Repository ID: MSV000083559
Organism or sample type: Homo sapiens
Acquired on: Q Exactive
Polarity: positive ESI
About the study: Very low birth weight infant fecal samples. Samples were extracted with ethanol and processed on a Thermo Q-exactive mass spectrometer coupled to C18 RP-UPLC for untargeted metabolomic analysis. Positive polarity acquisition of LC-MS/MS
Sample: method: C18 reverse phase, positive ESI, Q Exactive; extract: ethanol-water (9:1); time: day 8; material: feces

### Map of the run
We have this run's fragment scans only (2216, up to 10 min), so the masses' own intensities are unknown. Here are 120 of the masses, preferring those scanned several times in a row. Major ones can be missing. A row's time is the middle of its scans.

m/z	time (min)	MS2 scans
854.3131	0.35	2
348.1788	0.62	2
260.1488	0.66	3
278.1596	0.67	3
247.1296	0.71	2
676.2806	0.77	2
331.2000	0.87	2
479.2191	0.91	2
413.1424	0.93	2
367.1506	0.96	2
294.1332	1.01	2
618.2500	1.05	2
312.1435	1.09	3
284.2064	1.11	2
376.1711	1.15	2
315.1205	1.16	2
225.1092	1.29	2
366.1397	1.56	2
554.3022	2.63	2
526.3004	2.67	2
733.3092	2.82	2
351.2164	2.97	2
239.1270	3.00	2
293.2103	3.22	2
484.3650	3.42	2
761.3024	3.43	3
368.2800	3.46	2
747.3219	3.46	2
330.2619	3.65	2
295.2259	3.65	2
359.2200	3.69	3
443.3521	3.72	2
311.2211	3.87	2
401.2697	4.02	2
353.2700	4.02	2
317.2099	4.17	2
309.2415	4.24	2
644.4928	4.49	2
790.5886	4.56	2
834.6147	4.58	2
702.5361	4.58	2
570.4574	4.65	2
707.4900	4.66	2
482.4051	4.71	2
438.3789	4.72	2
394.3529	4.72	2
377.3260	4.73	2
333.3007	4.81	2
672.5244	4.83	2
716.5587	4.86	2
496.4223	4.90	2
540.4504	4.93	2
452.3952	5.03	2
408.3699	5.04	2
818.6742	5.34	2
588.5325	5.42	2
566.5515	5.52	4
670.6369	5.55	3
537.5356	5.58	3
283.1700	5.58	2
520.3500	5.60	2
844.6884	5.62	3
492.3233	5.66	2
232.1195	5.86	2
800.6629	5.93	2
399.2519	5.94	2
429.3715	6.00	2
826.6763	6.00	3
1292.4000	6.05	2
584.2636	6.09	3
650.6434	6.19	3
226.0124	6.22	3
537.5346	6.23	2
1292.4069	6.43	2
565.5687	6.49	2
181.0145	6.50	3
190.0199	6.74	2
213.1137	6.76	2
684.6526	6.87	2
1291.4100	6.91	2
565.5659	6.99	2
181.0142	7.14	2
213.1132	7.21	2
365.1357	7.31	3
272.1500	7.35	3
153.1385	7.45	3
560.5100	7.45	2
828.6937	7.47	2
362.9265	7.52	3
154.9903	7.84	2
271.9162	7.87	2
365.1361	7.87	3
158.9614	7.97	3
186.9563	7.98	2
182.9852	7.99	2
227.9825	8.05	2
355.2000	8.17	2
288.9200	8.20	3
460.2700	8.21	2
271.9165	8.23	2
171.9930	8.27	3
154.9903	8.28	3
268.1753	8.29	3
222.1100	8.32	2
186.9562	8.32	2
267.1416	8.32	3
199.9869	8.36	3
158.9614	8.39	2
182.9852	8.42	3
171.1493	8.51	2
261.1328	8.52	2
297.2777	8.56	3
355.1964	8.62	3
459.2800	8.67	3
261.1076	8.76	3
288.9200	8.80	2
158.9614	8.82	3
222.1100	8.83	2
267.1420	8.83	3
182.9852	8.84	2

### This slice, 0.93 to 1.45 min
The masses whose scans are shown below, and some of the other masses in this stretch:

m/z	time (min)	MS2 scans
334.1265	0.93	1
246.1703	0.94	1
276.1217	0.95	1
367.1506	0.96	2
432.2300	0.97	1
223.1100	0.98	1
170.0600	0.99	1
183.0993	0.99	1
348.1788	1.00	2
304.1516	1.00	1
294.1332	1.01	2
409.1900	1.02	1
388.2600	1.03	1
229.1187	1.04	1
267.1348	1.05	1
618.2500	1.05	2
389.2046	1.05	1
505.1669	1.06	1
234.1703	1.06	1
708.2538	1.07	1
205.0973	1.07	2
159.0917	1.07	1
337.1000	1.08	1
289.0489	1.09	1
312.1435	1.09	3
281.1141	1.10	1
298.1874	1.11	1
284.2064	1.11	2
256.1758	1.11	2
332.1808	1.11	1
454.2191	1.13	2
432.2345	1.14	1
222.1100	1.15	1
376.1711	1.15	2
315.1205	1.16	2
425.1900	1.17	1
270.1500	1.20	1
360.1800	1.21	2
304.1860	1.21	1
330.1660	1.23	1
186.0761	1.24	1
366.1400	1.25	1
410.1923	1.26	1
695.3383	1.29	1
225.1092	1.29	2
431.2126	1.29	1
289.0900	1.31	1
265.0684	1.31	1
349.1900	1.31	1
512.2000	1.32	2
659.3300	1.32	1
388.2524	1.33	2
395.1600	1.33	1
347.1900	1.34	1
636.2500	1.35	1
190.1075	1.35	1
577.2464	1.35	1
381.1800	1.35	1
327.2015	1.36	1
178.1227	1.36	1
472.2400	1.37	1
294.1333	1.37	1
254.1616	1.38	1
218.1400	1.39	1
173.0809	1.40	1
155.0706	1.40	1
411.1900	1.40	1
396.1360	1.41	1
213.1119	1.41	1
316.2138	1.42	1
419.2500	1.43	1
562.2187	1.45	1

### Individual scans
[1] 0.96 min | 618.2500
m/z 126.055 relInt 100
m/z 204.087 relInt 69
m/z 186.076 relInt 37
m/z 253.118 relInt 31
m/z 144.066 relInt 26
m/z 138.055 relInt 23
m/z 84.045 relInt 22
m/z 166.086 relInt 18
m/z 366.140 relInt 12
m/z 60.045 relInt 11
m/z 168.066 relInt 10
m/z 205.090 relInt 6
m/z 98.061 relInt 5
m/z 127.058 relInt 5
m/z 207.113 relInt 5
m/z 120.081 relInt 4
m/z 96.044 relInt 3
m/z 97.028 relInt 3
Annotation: Ion C26H40N3O14+, likely [M+H]+ of C26H39N3O14; structure open. Class: Carboxylic acids and derivatives.
Peaks:
366.140 = C14H24NO10+
253.118 = C12H17N2O4+
207.113 = C11H15N2O2+
204.087 = C8H14NO5+
186.076 = C8H12NO4+
168.066 = C8H10NO3+
166.086 = C9H12NO2+
144.066 = C6H10NO3+
138.055 = C7H8NO2+
126.055 = C6H8NO2+
120.081 = C8H10N+
98.061 = C5H8NO+
84.045 = C4H6NO+
60.045 = C2H6NO+

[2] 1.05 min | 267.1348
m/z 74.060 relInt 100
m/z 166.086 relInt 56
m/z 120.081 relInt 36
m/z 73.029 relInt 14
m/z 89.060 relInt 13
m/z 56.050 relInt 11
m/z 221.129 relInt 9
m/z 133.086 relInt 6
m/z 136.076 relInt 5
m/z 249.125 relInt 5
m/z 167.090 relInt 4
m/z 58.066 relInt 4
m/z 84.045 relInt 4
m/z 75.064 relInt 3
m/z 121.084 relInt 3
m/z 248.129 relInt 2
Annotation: Level 2: H-Thr-Phe-OH | C13H18N2O4 | [M+H]+ | C(C)(O)C(N)C(=O)NC(Cc1ccccc1)C(=O)O.
Peaks:
249.125 = C13H17N2O3+ (H2O lost)
221.129 = C12H17N2O2+ (CH2O2 lost)
166.086 = C9H12NO2+ (*NC(Cc1ccccc1)C(=O)O)
136.076 = C8H10NO+ (C5H9NO3 lost)
120.081 = C8H10N+ phenylalanine immonium
84.045 = C4H6NO+ (C9H13NO3 lost)
74.060 = C3H8NO+ (C10H11NO3 lost)
73.029 = C3H5O2+ (C10H14N2O2 lost)
58.066 = C3H8N+
56.050 = C3H6N+

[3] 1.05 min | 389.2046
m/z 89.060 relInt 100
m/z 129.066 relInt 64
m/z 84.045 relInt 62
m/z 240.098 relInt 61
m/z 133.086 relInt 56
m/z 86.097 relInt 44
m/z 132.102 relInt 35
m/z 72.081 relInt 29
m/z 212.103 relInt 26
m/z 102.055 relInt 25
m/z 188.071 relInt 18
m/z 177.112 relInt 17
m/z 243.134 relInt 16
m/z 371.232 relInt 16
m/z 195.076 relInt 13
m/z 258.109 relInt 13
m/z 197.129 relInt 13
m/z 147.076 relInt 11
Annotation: Ion C16H29N4O7+, likely [M+H]+ of C16H28N4O7; structure open.
Peaks:
258.109 = C10H16N3O5+ (C6H13NO2 lost)
243.134 = C11H19N2O4+ (C5H10N2O3 lost)
240.098 = C10H14N3O4+ (C6H15NO3 lost)
212.103 = C9H14N3O3+ (C7H15NO4 lost)
197.129 = C10H17N2O2+ (C6H12N2O5 lost)
195.076 = C9H11N2O3+ (C7H18N2O4 lost)
188.071 = C11H10NO2+
147.076 = C5H11N2O3+
133.086 = C6H13O3+
132.102 = C6H14NO2+
129.066 = C5H9N2O2+
102.055 = C4H8NO2+
89.060 = C4H9O2+
86.097 = C5H12N+
84.045 = C4H6NO+
72.081 = C4H10N+

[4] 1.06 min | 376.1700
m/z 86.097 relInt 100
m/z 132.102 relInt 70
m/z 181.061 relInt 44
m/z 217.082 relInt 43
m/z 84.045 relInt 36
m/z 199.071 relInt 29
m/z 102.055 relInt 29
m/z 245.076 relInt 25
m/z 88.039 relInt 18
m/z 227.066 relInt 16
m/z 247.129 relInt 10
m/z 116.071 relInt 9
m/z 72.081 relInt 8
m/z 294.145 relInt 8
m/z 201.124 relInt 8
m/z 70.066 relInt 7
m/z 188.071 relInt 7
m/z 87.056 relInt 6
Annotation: Ion C15H26N3O8+, likely [M+H]+ of C15H25N3O8; structure open.
Ranked candidates for C15H25N3O8 [M+H]+:
Asp-Glu-Leu, CC(C)CC(NC(=O)C(CCC(=O)O)NC(=O)C(N)CC(=O)O)C(=O)O: 0.10
Asp-Glu-Ile, CCC(C)C(NC(=O)C(CCC(=O)O)NC(=O)C(N)CC(=O)O)C(=O)O: 0.07
Glu-Asp-Ile, CCC(C)C(NC(=O)C(CC(=O)O)NC(=O)C(N)CCC(=O)O)C(=O)O: 0.04
something else: 0.79
Peaks:
294.145 = C14H20N3O4+
247.129 = C10H19N2O5+ (C5H7NO3 lost)
245.076 = C9H13N2O6+ (C6H13NO2 lost)
227.066 = C9H11N2O5+ (C6H15NO3 lost)
217.082 = C8H13N2O5+ (C7H13NO3 lost)
201.124 = C9H17N2O3+ (C6H9NO5 lost)
199.071 = C8H11N2O4+ (C7H15NO4 lost)
188.071 = C11H10NO2+
181.061 = C8H9N2O3+ (C7H17NO5 lost)
132.102 = C6H14NO2+
116.071 = C5H10NO2+
102.055 = C4H8NO2+
88.039 = C3H6NO2+
87.056 = C3H7N2O+
86.097 = C5H12N+
84.045 = C4H6NO+
72.081 = C4H10N+
70.066 = C4H8N+

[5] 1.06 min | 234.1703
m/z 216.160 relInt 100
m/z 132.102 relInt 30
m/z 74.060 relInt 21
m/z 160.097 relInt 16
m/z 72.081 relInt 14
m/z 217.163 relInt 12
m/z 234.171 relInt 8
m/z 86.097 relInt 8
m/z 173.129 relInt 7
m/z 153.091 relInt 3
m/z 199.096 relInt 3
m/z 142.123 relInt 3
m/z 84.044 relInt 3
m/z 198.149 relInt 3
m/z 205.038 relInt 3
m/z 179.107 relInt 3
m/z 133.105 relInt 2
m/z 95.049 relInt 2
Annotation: Ion C11H24NO4+, likely [M+H]+ of C11H23NO4; structure open.
Peaks:
234.171 = C11H24NO4+ precursor
216.160 = C11H22NO3+ (H2O lost)
160.097 = C7H14NO3+ (C4H10O lost)
132.102 = C6H14NO2+ (C5H10O2 lost)
86.097 = C5H12N+ (C6H12O4 lost)
74.060 = C3H8NO+ (C8H16O3 lost)
72.081 = C4H10N+ (C7H14O4 lost)

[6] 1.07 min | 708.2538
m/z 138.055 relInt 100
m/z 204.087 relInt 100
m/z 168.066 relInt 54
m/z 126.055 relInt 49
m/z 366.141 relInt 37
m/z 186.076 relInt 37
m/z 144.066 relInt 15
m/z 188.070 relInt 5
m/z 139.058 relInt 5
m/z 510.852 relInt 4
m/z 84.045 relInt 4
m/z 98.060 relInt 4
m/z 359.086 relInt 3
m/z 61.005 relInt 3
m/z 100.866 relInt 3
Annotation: [M+H]+ of C26H45NO21; a weak lead is (a-mannosyl)2-b-mannosyl-N-acetylglucosamine, CC(=O)NC1C(O)OC(CO)C(OC2OC(CO)C(O)C(OC3OC(CO)C(O)C(OC4OC(CO)C(O)C(O)C4O)C3O)C2O)C1O or something close to it.
Peaks:
366.141 = C14H24NO10+
204.087 = C8H14NO5+
188.070 = C11H10NO2+
186.076 = C8H12NO4+
168.066 = C8H10NO3+
144.066 = C6H10NO3+
138.055 = C7H8NO2+
126.055 = C6H8NO2+
84.045 = C4H6NO+

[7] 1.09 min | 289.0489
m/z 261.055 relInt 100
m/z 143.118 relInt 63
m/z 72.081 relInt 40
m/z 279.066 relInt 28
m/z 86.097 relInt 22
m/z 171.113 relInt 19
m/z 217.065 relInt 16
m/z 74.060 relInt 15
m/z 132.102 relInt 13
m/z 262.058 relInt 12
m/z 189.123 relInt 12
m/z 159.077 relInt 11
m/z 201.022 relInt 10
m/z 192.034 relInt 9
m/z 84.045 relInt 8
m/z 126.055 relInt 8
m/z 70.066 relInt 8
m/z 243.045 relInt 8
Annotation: Losses from the precursor: CO to 261.055. Low-mass fragments fit 86.097 C5H12N+, 84.045 C4H6NO+, 74.060 C3H8NO+, 72.081 C4H10N+, 70.066 C4H8N+. Possible markers: 86.097 (leucine or isoleucine immonium). Tentative formulas, best first: C12H15Cl2N2O2+, score 0.15.

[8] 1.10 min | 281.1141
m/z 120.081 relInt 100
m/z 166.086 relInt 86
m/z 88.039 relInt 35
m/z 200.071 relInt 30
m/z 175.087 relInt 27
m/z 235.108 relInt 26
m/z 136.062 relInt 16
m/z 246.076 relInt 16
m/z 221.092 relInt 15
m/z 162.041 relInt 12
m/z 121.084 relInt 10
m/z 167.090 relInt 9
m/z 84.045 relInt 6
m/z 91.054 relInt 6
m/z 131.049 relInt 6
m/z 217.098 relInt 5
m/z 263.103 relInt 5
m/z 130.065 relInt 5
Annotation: Putatively Asp-Phe (C13H16N2O5, [M+H]+): NC(CC(=O)O)C(=O)NC(Cc1ccccc1)C(=O)O.
Peaks:
263.103 = C13H15N2O4+ (H2O lost)
246.076 = C13H12NO4+ (H2O + NH3 lost)
235.108 = C12H15N2O3+ (CH2O2 lost)
221.092 = C11H13N2O3+ (*C(N)C(=O)NC(Cc1ccccc1)C(=O)O)
217.098 = C12H13N2O2+ (CH2O2 + H2O lost)
200.071 = C12H10NO2+
175.087 = C10H11N2O+ (C3H6O4 lost)
166.086 = C9H12NO2+ (*NC(Cc1ccccc1)C(=O)O)
131.049 = C9H7O+ (C4H10N2O4 lost)
130.065 = C9H8N+ (C4H9NO5 lost)
120.081 = C8H10N+ phenylalanine immonium
91.054 = C7H7+ benzyl/tropylium
88.039 = C3H6NO2+ (C10H11NO3 lost)

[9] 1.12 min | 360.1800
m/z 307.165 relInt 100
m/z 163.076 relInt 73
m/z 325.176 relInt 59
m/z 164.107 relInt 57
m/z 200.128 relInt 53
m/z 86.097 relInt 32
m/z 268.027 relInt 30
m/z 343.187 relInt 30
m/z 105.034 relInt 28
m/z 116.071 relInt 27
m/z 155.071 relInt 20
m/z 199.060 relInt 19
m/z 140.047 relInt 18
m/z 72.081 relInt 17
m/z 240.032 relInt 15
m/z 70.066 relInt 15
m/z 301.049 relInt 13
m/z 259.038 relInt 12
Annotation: Tentative composition C20H26NO5+. A better scan would help confirm this.
Ranked candidates for C20H22O5 [M+NH4]+:
Di(propylene glycol) dibenzoate, CC(COCC(C)OC(=O)c1ccccc1)OC(=O)c1ccccc1: 0.16
something else: 0.84
Peaks:
200.128 = C10H18NO3+ (C10H8O2 lost)
199.060 = C9H11O5+ (C11H15N lost)
164.107 = C10H14NO+ (C10H12O4 lost)
163.076 = C10H11O2+ (C10H15NO3 lost)
155.071 = C8H11O3+
140.047 = C7H8O3+•
116.071 = C5H10NO2+
105.034 = C7H5O+
86.097 = C5H12N+
72.081 = C4H10N+
70.066 = C4H8N+

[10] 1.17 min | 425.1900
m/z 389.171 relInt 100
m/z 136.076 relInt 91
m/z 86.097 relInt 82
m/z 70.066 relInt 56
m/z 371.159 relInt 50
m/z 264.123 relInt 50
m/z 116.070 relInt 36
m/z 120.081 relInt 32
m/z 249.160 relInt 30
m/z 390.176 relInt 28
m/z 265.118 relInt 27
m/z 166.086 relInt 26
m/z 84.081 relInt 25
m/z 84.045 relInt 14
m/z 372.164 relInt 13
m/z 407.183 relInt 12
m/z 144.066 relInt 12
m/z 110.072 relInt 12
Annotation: Losses from the precursor: 2 H2O to 389.171, 3 H2O to 371.159, C6H8O6 to 249.160. Low-mass fragments fit 144.066 C6H10NO3+, 120.081 C8H10N+, 116.070 C5H10NO2+, 86.097 C5H12N+, 84.081 C5H10N+, 84.045 C4H6NO+, 70.066 C4H8N+. Possible markers: 120.081 (phenylalanine immonium), 86.097 (leucine or isoleucine immonium), 84.081 (lysine or pipecolate immonium). Tentative formulas, best first: C20H29N2O8+, score 0.20.

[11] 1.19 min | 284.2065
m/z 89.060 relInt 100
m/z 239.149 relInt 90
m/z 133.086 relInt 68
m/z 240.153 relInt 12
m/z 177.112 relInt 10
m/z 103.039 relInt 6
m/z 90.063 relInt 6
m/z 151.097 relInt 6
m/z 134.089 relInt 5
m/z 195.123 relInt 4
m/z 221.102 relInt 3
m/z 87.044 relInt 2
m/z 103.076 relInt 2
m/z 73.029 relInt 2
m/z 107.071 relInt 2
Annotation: Tentatively 3,6,9,12,15-Pentaoxaheptadecan-1-ol, CCOCCOCCOCCOCCOCCO (C12H26O6, [M+NH4]+).
Ranked candidates for C12H26O6 [M+NH4]+:
3,6,9,12,15-Pentaoxaheptadecan-1-ol, CCOCCOCCOCCOCCOCCO: 0.55
something else: 0.45
Peaks:
239.149 = C10H23O6+ (C2H7N lost)
151.097 = C6H15O4+ (C6H15NO2 lost)
133.086 = C6H13O3+
103.039 = C4H7O3+
89.060 = C4H9O2+

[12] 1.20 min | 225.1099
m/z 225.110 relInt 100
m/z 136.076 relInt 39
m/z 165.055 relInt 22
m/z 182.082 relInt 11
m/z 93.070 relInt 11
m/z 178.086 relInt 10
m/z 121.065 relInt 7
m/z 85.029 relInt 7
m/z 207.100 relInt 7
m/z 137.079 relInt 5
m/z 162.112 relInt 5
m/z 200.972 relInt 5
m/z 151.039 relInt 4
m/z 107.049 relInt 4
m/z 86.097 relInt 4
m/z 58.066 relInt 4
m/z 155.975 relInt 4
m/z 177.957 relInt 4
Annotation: The ion is C10H18NaO4+. A better scan would help confirm this.

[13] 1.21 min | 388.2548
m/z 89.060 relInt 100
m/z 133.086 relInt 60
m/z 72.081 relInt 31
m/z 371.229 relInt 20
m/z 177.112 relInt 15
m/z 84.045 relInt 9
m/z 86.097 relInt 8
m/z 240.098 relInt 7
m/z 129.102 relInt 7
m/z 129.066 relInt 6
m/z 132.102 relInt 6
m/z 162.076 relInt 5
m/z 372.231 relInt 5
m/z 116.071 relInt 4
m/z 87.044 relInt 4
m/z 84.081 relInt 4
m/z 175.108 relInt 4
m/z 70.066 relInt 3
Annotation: The ion is C16H38NO9+.
Peaks:
371.229 = C16H35O9+ (NH3 lost)
177.112 = C8H17O4+
162.076 = C6H12NO4+
133.086 = C6H13O3+
89.060 = C4H9O2+
87.044 = C4H7O2+

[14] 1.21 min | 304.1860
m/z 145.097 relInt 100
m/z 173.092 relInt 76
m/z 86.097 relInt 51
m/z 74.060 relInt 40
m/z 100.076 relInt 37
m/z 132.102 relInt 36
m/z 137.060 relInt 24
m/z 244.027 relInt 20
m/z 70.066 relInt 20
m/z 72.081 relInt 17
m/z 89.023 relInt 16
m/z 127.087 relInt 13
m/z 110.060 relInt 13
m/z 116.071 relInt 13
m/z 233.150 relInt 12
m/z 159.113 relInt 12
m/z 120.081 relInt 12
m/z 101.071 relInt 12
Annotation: Ion C13H26N3O5+, likely [M+H]+ of C13H25N3O5; structure open.
Ranked candidates for C13H25N3O5 [M+H]+:
Ala-Thr-Leu, CC(C)CC(NC(=O)C(NC(=O)C(C)N)C(C)O)C(=O)O: 0.10
Thr-Ala-Leu, CC(C)CC(NC(=O)C(C)NC(=O)C(N)C(C)O)C(=O)O: 0.06
Ala-Thr-Ile, CCC(C)C(NC(=O)C(NC(=O)C(C)N)C(C)O)C(=O)O: 0.04
something else: 0.80
Peaks:
233.150 = C10H21N2O4+ (C3H5NO lost)
173.092 = C7H13N2O3+ (C6H13NO2 lost)
159.113 = C7H15N2O2+ (C6H11NO3 lost)
145.097 = C6H13N2O2+ (C7H13NO3 lost)
137.060 = C8H9O2+
132.102 = C6H14NO2+ (C7H12N2O3 lost)
127.087 = C6H11N2O+ (C7H15NO4 lost)
120.081 = C8H10N+
116.071 = C5H10NO2+ (C8H16N2O3 lost)
110.060 = C6H8NO+ (C7H18N2O4 lost)
101.071 = C4H9N2O+
100.076 = C5H10NO+
89.023 = C3H5O3+
86.097 = C5H12N+
74.060 = C3H8NO+
72.081 = C4H10N+
70.066 = C4H8N+

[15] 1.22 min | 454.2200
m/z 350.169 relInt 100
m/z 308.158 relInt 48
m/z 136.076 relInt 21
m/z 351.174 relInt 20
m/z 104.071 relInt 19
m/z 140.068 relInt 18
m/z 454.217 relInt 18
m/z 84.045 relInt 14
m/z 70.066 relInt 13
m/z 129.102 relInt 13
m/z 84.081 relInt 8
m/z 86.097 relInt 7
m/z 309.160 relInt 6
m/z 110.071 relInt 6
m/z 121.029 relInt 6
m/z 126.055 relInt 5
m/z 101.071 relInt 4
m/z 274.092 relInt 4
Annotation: Low-mass fragments fit 104.071 C4H10NO2+, 86.097 C5H12N+, 84.081 C5H10N+, 84.045 C4H6NO+, 70.066 C4H8N+.

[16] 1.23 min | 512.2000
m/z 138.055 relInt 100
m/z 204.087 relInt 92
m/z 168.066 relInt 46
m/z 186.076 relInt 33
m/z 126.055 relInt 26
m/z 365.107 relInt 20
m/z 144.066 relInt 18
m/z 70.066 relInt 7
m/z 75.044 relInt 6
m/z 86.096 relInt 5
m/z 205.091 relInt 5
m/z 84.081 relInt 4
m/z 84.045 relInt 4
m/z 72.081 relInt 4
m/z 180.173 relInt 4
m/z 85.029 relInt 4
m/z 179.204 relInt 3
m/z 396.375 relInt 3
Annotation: [M+H-H2O]+ of C20H35NO15; a weak lead is globo-H, CC(=O)NC1C(O)OC(CO)C(O)C1OC1OC(CO)C(O)C(O)C1OC1OC(C)C(O)C(O)C1O or something close to it.
Ranked candidates for C20H35NO15 [M+H-H2O]+:
globo-H, CC(=O)NC1C(O)OC(CO)C(O)C1OC1OC(CO)C(O)C(O)C1OC1OC(C)C(O)C(O)C1O: 0.16
Glycan Le-X Trisaccharide, CC(=O)NC1C(O)OC(CO)C(OC2OC(CO)C(O)C(O)C2O)C1OC1OC(C)C(O)C(O)C1O: 0.08
Glycan Le-A Trisaccharide, CC(=O)NC1C(O)OC(CO)C(OC2OC(C)C(O)C(O)C2O)C1OC1OC(CO)C(O)C(O)C1O: 0.06
something else: 0.70
Peaks:
365.107 = C14H21O11+ (C6H13NO3 lost)
204.087 = C8H14NO5+
186.076 = C8H12NO4+
168.066 = C8H10NO3+
144.066 = C6H10NO3+
138.055 = C7H8NO2+
126.055 = C6H8NO2+
86.096 = C5H12N+
84.081 = C5H10N+
84.045 = C4H6NO+
75.044 = C3H7O2+
72.081 = C4H10N+
70.066 = C4H8N+

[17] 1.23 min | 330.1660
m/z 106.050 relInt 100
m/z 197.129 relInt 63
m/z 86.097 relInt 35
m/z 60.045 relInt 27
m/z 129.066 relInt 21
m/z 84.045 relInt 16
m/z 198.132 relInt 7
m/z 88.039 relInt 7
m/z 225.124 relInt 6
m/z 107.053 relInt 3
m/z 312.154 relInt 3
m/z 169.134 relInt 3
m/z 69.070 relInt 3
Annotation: The ion is C14H24N3O6+.
Ranked candidates:
Glu-Leu-Ser, CC(C)CC(NC(=O)C(N)CCC(=O)O)C(=O)NC(CO)C(=O)O as [M+H-H2O]+: 0.12
CC(C)CC(NC(=O)C1CCC(=O)N1)C(=O)NC(CO)C(=O)O as [M+H]+ (in silico): 0.07
Glu-Ile-Ser, CCC(C)C(NC(=O)C(N)CCC(=O)O)C(=O)NC(CO)C(=O)O as [M+H-H2O]+: 0.04
something else: 0.77
Peaks:
225.124 = C11H17N2O3+ (C3H7NO3 lost)
197.129 = C10H17N2O2+ (C4H7NO4 lost)
129.066 = C5H9N2O2+
106.050 = C3H8NO3+
88.039 = C3H6NO2+
86.097 = C5H12N+
84.045 = C4H6NO+
60.045 = C2H6NO+

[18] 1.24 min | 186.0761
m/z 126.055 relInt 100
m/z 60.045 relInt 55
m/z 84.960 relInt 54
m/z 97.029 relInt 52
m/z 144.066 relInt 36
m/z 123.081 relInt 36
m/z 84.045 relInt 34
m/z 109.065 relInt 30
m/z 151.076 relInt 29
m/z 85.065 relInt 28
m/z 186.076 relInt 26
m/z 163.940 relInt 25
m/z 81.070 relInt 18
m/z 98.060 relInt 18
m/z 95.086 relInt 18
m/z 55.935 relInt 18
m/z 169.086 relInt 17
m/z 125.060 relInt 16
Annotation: Ion C8H12NO4+, likely [M+H]+ of C8H11NO4; structure open.
Peaks:
186.076 = C8H12NO4+ precursor
144.066 = C6H10NO3+ (C2H2O lost)
126.055 = C6H8NO2+ (C2H4O2 lost)
125.060 = C7H9O2+ (CH3NO2 lost)
109.065 = C7H9O+ (CH3NO3 lost)
98.060 = C5H8NO+ (C3H4O3 lost)
97.029 = C5H5O2+ (C3H7NO2 lost)
95.086 = C7H11+ (CHNO4 lost)
85.065 = C5H9O+ (C3H3NO3 lost)
84.045 = C4H6NO+ (C4H6O3 lost)
81.070 = C6H9+ (C2H3NO4 lost)
60.045 = C2H6NO+ (C6H6O3 lost)

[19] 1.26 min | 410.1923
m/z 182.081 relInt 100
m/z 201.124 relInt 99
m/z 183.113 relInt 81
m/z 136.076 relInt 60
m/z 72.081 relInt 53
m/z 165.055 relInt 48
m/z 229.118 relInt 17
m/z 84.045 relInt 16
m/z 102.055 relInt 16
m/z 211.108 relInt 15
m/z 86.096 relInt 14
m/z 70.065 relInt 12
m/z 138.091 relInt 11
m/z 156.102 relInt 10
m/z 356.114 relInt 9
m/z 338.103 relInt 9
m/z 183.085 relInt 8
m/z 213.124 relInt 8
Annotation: Likely Glu-Val-Tyr, CC(C)C(NC(=O)C(N)CCC(=O)O)C(=O)NC(Cc1ccc(O)cc1)C(=O)O or a close isomer (C19H27N3O7, [M+H]+). Class: Polypeptides.
Peaks:
229.118 = C10H17N2O4+ (C9H11NO3 lost)
213.124 = C10H17N2O3+ (C9H11NO4 lost)
211.108 = C10H15N2O3+ (C9H13NO4 lost)
201.124 = C9H17N2O3+
183.113 = C9H15N2O2+
182.081 = C9H12NO3+
165.055 = C9H9O3+
156.102 = C8H14NO2+
138.091 = C8H12NO+
136.076 = C8H10NO+
102.055 = C4H8NO2+
86.096 = C5H12N+
84.045 = C4H6NO+
72.081 = C4H10N+
70.065 = C4H8N+

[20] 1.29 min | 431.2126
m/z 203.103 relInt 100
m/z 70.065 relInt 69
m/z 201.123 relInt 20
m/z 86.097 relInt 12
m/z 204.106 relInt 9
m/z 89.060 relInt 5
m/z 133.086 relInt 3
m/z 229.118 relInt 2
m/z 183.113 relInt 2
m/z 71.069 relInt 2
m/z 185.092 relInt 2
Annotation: Ion C18H31N4O8+, likely [M+H]+ of C18H30N4O8; structure open.
Ranked candidates for C18H30N4O8 [M+H]+:
CCC(C)C(NC(=O)C(N)CC(=O)O)C(=O)N1CCCC1C(=O)NC(CO)C(=O)O (in silico): 0.11
CC(C)CC(NC(=O)C(N)CC(=O)O)C(=O)N1CCCC1C(=O)NC(CO)C(=O)O (in silico): 0.06
something else: 0.83
Peaks:
203.103 = C8H15N2O4+
201.123 = C9H17N2O3+
89.060 = C4H9O2+
86.097 = C5H12N+
70.065 = C4H8N+

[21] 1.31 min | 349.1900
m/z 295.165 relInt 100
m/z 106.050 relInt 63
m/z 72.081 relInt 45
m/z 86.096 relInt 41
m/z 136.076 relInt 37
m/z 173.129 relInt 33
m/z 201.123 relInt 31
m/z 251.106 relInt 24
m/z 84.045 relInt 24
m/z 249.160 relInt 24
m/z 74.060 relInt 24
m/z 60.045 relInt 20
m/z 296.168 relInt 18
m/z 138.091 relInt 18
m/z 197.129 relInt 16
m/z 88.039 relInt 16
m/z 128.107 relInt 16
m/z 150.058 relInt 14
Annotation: Low-mass fragments fit 106.050 C3H8NO3+, 88.039 C3H6NO2+, 86.096 C5H12N+, 84.045 C4H6NO+, 74.060 C3H8NO+, 72.081 C4H10N+, 60.045 C2H6NO+. Possible markers: 86.096 (leucine or isoleucine immonium), 84.045 (glutamate or glutamine fragment).

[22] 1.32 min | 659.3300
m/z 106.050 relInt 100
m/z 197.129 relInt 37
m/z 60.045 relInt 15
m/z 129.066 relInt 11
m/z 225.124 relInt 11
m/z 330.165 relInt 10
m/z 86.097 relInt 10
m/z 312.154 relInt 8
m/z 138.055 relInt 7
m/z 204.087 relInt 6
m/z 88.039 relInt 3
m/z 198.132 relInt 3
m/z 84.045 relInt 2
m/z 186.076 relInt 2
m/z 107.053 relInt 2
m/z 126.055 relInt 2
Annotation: Tentative composition C28H47N6O12+.
Ranked candidates for C14H23N3O6 [2M+H]+:
CC(C)CC(NC(=O)C1CCC(=O)N1)C(=O)NC(CO)C(=O)O (in silico): 0.20
something else: 0.80
Peaks:
330.165 = C14H24N3O6+
225.124 = C11H17N2O3+
197.129 = C10H17N2O2+
138.055 = C7H8NO2+
129.066 = C5H9N2O2+
106.050 = C3H8NO3+
86.097 = C5H12N+
60.045 = C2H6NO+

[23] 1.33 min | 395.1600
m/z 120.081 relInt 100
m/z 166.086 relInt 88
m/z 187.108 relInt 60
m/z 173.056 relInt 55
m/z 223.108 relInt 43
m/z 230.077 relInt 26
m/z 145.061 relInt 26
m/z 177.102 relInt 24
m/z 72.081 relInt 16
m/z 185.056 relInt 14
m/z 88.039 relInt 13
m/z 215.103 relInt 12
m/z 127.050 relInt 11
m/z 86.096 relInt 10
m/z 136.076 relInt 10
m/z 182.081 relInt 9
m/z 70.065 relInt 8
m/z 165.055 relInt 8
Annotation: Low-mass fragments fit 127.050 C5H7N2O2+, 120.081 C8H10N+, 88.039 C3H6NO2+, 86.096 C5H12N+, 72.081 C4H10N+, 70.065 C4H8N+. Possible markers: 120.081 (phenylalanine immonium). Tentative formulas, best first: C22H23N2O5+, score 0.40.

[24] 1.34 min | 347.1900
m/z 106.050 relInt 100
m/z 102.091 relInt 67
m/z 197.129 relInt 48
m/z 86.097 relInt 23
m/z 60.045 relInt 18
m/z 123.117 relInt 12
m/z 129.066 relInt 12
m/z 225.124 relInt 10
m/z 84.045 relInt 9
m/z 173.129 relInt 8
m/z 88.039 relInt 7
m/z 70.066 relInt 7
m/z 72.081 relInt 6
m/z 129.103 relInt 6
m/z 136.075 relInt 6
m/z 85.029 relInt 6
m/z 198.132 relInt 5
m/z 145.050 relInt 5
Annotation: Ion C14H27N4O6+, likely [M+NH4]+ of C14H23N3O6; structure open.
Ranked candidates:
Gln-Ile-Ser, CCC(C)C(NC(=O)C(N)CCC(N)=O)C(=O)NC(CO)C(=O)O as [M+H]+: 0.05
Gln-Leu-Ser, CC(C)CC(NC(=O)C(N)CCC(N)=O)C(=O)NC(CO)C(=O)O as [M+H]+: 0.05
CC(C)CC(NC(=O)C1CCC(=O)N1)C(=O)NC(CO)C(=O)O as [M+NH4]+ (in silico): 0.04
something else: 0.86
Peaks:
225.124 = C11H17N2O3+ (C3H10N2O3 lost)
197.129 = C10H17N2O2+ (C4H10N2O4 lost)
173.129 = C8H17N2O2+ (C6H10N2O4 lost)
145.050 = C6H9O4+
136.075 = C8H10NO+
129.103 = C6H13N2O+
129.066 = C5H9N2O2+
123.117 = C9H15+
106.050 = C3H8NO3+
102.091 = C5H12NO+
88.039 = C3H6NO2+
86.097 = C5H12N+
85.029 = C4H5O2+
84.045 = C4H6NO+
72.081 = C4H10N+
70.066 = C4H8N+
60.045 = C2H6NO+

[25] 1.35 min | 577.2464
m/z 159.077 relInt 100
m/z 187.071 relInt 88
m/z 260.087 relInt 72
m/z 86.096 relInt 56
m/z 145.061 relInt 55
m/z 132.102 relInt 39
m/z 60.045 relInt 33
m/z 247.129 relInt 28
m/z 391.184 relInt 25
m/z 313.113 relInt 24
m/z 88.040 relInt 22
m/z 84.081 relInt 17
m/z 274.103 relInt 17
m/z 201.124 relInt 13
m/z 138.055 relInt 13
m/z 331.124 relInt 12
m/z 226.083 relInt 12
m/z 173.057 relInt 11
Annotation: Ion C22H37N6O12+, likely [M+H]+ of C22H36N6O12; structure open.
Peaks:
274.103 = C10H16N3O6+
260.087 = C9H14N3O6+
226.083 = C9H12N3O4+
201.124 = C9H17N2O3+
187.071 = C7H11N2O4+
173.057 = C7H5N6+
159.077 = C6H11N2O3+
145.061 = C5H9N2O3+
138.055 = C7H8NO2+
132.102 = C6H14NO2+
88.040 = C3H6NO2+
86.096 = C5H12N+
84.081 = C5H10N+
60.045 = C2H6NO+

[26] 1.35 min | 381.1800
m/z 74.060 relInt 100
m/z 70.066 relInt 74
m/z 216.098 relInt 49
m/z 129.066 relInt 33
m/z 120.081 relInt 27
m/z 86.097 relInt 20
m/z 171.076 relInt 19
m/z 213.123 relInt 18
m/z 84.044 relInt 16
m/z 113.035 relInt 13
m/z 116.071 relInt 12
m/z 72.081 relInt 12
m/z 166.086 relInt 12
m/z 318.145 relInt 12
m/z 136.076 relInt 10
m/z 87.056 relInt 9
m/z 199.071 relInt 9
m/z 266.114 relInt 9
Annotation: [M+H]+ of C17H24N4O6; a weak lead is Thr-Asn-Phe, CC(O)C(N)C(=O)NC(CC(N)=O)C(=O)NC(Cc1ccccc1)C(=O)O or something close to it.
Peaks:
318.145 = C16H20N3O4+ (CH5NO2 lost)
266.114 = C12H16N3O4+ (C5H9NO2 lost)
216.098 = C8H14N3O4+ (C9H11NO2 lost)
213.123 = C10H17N2O3+ (C7H8N2O3 lost)
199.071 = C8H11N2O4+ (C9H14N2O2 lost)
171.076 = C7H11N2O3+
166.086 = C9H12NO2+
136.076 = C8H10NO+
129.066 = C5H9N2O2+
120.081 = C8H10N+
116.071 = C5H10NO2+
113.035 = C4H5N2O2+
87.056 = C3H7N2O+
86.097 = C5H12N+
84.044 = C4H6NO+
74.060 = C3H8NO+
72.081 = C4H10N+
70.066 = C4H8N+

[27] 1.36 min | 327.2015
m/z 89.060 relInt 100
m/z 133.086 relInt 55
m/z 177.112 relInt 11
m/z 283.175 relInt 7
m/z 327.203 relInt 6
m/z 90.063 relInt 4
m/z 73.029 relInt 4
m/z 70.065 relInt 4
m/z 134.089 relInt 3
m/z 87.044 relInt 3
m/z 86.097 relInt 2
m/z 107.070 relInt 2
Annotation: Tentatively heptaethylene glycol, OCCOCCOCCOCCOCCOCCOCCO (C14H30O8, [M+H]+).
Ranked candidates for C14H30O8 [M+H]+:
heptaethylene glycol, OCCOCCOCCOCCOCCOCCOCCO: 0.58
something else: 0.42
Peaks:
327.203 = C14H31O8+ precursor
283.175 = C12H27O7+ (C2H4O lost)
177.112 = C8H17O4+ (C6H14O4 lost)
133.086 = C6H13O3+ (C8H18O5 lost)
89.060 = C4H9O2+

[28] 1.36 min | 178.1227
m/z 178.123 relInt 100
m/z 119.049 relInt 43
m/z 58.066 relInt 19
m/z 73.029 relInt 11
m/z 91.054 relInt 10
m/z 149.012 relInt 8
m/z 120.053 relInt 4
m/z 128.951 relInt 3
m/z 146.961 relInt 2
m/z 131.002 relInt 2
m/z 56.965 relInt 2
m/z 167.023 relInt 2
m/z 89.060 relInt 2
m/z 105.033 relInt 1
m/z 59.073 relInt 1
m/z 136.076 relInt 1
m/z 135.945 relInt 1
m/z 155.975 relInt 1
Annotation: Ion C11H16NO+, likely [M]+ of C11H16NO; structure open.
Ranked candidates for C11H16NO [M]+:
trimethyl(phenacyl)azanium, C[N+](C)(C)CC(=O)c1ccccc1: 0.52
something else: 0.48
Peaks:
178.123 = C11H16NO+ precursor
119.049 = C8H7O+ (C3H9N lost)
91.054 = C7H7+ (C4H9NO lost)
58.066 = C3H8N+ (C8H8O lost)

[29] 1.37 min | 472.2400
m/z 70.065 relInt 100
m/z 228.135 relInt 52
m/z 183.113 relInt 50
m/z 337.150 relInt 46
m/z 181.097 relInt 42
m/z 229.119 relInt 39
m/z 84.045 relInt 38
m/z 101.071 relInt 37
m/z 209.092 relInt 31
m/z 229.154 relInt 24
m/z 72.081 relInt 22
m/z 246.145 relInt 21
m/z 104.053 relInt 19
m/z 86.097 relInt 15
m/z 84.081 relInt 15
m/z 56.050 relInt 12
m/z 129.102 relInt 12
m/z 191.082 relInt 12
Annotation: Ion C20H34N5O8+, likely [M+H]+ of C20H33N5O8; structure open.
Ranked candidates for C20H33N5O8 [M+H]+:
CC(C)C(NC(=O)C(CCC(N)=O)NC(=O)C1CCCN1C(=O)C(N)CCC(=O)O)C(=O)O (in silico): 0.17
something else: 0.83
Peaks:
337.150 = C15H21N4O5+ (C5H13NO3 lost)
246.145 = C10H20N3O4+
229.154 = C11H21N2O3+
229.119 = C10H17N2O4+
228.135 = C10H18N3O3+
209.092 = C10H13N2O3+
191.082 = C10H11N2O2+
183.113 = C9H15N2O2+
181.097 = C9H13N2O2+
129.102 = C6H13N2O+
101.071 = C4H9N2O+
86.097 = C5H12N+
84.081 = C5H10N+
84.045 = C4H6NO+
72.081 = C4H10N+
70.065 = C4H8N+
56.050 = C3H6N+

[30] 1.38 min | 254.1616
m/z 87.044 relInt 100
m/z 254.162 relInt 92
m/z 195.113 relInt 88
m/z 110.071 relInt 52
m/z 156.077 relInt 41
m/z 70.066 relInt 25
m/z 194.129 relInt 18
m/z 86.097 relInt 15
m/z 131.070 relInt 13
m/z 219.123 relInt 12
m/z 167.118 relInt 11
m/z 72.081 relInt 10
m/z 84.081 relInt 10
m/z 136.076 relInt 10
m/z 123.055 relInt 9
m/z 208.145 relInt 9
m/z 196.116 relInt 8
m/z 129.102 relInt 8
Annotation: Low-mass fragments fit 86.097 C5H12N+, 84.081 C5H10N+, 72.081 C4H10N+, 70.066 C4H8N+. Possible markers: 70.066 (proline immonium).

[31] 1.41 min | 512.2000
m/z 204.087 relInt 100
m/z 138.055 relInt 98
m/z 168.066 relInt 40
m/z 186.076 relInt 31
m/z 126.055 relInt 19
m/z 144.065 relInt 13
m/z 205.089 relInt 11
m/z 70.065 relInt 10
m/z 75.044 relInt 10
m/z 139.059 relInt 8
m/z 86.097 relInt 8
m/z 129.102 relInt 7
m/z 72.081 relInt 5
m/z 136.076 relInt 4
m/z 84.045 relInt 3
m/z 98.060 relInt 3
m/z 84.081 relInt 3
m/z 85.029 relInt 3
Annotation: [M+H-H2O]+ of C20H35NO15; a weak lead is globo-H, CC(=O)NC1C(O)OC(CO)C(O)C1OC1OC(CO)C(O)C(O)C1OC1OC(C)C(O)C(O)C1O or something close to it. Class: Organooxygen compounds.
Ranked candidates for C20H35NO15 [M+H-H2O]+:
globo-H, CC(=O)NC1C(O)OC(CO)C(O)C1OC1OC(CO)C(O)C(O)C1OC1OC(C)C(O)C(O)C1O: 0.16
Glycan Le-X Trisaccharide, CC(=O)NC1C(O)OC(CO)C(OC2OC(CO)C(O)C(O)C2O)C1OC1OC(C)C(O)C(O)C1O: 0.08
Glycan Le-A Trisaccharide, CC(=O)NC1C(O)OC(CO)C(OC2OC(C)C(O)C(O)C2O)C1OC1OC(CO)C(O)C(O)C1O: 0.06
something else: 0.70
Peaks:
204.087 = C8H14NO5+
186.076 = C8H12NO4+
168.066 = C8H10NO3+
144.065 = C6H10NO3+
138.055 = C7H8NO2+
136.076 = C8H10NO+
126.055 = C6H8NO2+
86.097 = C5H12N+
75.044 = C3H7O2+
72.081 = C4H10N+
70.065 = C4H8N+

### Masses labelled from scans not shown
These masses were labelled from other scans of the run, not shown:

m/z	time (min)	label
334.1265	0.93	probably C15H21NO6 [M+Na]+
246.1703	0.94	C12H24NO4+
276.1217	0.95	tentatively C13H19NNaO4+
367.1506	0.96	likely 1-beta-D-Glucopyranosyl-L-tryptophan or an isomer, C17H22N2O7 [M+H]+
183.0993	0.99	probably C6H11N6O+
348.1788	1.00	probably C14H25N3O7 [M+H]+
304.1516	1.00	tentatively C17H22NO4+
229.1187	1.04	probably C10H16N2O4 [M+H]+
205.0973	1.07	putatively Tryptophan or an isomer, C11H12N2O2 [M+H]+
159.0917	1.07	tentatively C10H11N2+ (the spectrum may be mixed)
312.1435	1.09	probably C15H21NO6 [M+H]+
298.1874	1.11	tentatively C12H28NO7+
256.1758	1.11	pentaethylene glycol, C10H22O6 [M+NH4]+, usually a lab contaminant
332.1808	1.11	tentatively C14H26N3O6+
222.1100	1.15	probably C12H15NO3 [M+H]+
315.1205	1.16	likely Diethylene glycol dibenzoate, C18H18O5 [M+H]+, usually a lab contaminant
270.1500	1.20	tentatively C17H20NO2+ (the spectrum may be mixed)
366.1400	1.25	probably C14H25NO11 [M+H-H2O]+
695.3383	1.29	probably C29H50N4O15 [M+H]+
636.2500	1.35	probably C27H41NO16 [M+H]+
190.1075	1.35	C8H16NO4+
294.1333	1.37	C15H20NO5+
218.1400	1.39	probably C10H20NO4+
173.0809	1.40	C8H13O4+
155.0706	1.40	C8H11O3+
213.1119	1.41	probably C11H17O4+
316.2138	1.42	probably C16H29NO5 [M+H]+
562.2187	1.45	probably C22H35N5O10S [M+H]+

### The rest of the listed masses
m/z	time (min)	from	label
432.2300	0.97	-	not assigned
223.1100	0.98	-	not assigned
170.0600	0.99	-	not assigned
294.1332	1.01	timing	probably [M+H-H2O]+ of the molecule that gives 312.1435 (C15H21NO6)
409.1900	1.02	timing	probably [2M+H]+ of the molecule that gives 205.0973 (putatively Tryptophan or an isomer)
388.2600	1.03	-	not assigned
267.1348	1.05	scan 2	putatively H-Thr-Phe-OH, C13H18N2O4 [M+H]+
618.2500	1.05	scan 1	probably C26H39N3O14 [M+H]+
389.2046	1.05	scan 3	probably C16H28N4O7 [M+H]+
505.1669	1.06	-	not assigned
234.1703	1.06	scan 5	probably C11H23NO4 [M+H]+
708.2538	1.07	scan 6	tentatively (a-mannosyl)2-b-mannosyl-N-acetylglucosamine or an isomer, C26H45NO21 [M+H]+
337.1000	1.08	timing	probably [M+Na]+ of the molecule that gives 315.1205 (likely Diethylene glycol dibenzoate), usually a lab contaminant
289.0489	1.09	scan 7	not assigned
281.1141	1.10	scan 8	putatively Asp-Phe, C13H16N2O5 [M+H]+
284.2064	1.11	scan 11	tentatively 3,6,9,12,15-Pentaoxaheptadecan-1-ol, C12H26O6 [M+NH4]+, usually a lab contaminant
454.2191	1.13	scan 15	not assigned
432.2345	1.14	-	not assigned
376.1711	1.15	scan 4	probably C15H25N3O8 [M+H]+
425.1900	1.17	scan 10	not assigned
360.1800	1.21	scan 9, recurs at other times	tentatively C20H26NO5+ (perhaps background, or a peak's tail)
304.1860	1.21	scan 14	probably C13H25N3O5 [M+H]+
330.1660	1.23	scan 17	C14H24N3O6+
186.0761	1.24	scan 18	probably C8H11NO4 [M+H]+
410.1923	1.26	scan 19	likely Glu-Val-Tyr or an isomer, C19H27N3O7 [M+H]+
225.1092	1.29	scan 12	probably C10H18NaO4+
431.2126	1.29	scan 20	probably C18H30N4O8 [M+H]+
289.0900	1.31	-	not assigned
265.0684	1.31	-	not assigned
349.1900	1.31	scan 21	not assigned
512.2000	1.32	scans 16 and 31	tentatively globo-H or an isomer, C20H35NO15 [M+H-H2O]+
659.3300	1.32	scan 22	tentatively C28H47N6O12+
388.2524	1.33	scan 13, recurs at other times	C16H38NO9+ (perhaps background, or a peak's tail)
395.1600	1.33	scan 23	not assigned
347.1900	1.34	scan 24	probably C14H23N3O6 [M+NH4]+
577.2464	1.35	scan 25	probably C22H36N6O12 [M+H]+
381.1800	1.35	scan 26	tentatively Thr-Asn-Phe or an isomer, C17H24N4O6 [M+H]+
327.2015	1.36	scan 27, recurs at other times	tentatively heptaethylene glycol, C14H30O8 [M+H]+, usually a lab contaminant (perhaps background, or a peak's tail)
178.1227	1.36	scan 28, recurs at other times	probably C11H16NO [M]+ (perhaps background, or a peak's tail)
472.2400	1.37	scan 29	probably C20H33N5O8 [M+H]+
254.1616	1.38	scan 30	not assigned
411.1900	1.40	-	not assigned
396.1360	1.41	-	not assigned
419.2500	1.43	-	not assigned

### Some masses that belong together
- At 1.07 min, 2 masses probably come from one molecule, putatively Tryptophan or an isomer (C11H12N2O2): 205.0973 [M+H]+ and 409.1900 [2M+H]+.
- At 1.09 min, 2 masses probably come from one molecule, C15H21NO6: 312.1435 [M+H]+ and 294.1332 [M+H-H2O]+.
- At 1.16 min, 2 masses probably come from one molecule, likely Diethylene glycol dibenzoate (C18H18O5), usually a lab contaminant: 315.1205 [M+H]+ and 337.1000 [M+Na]+.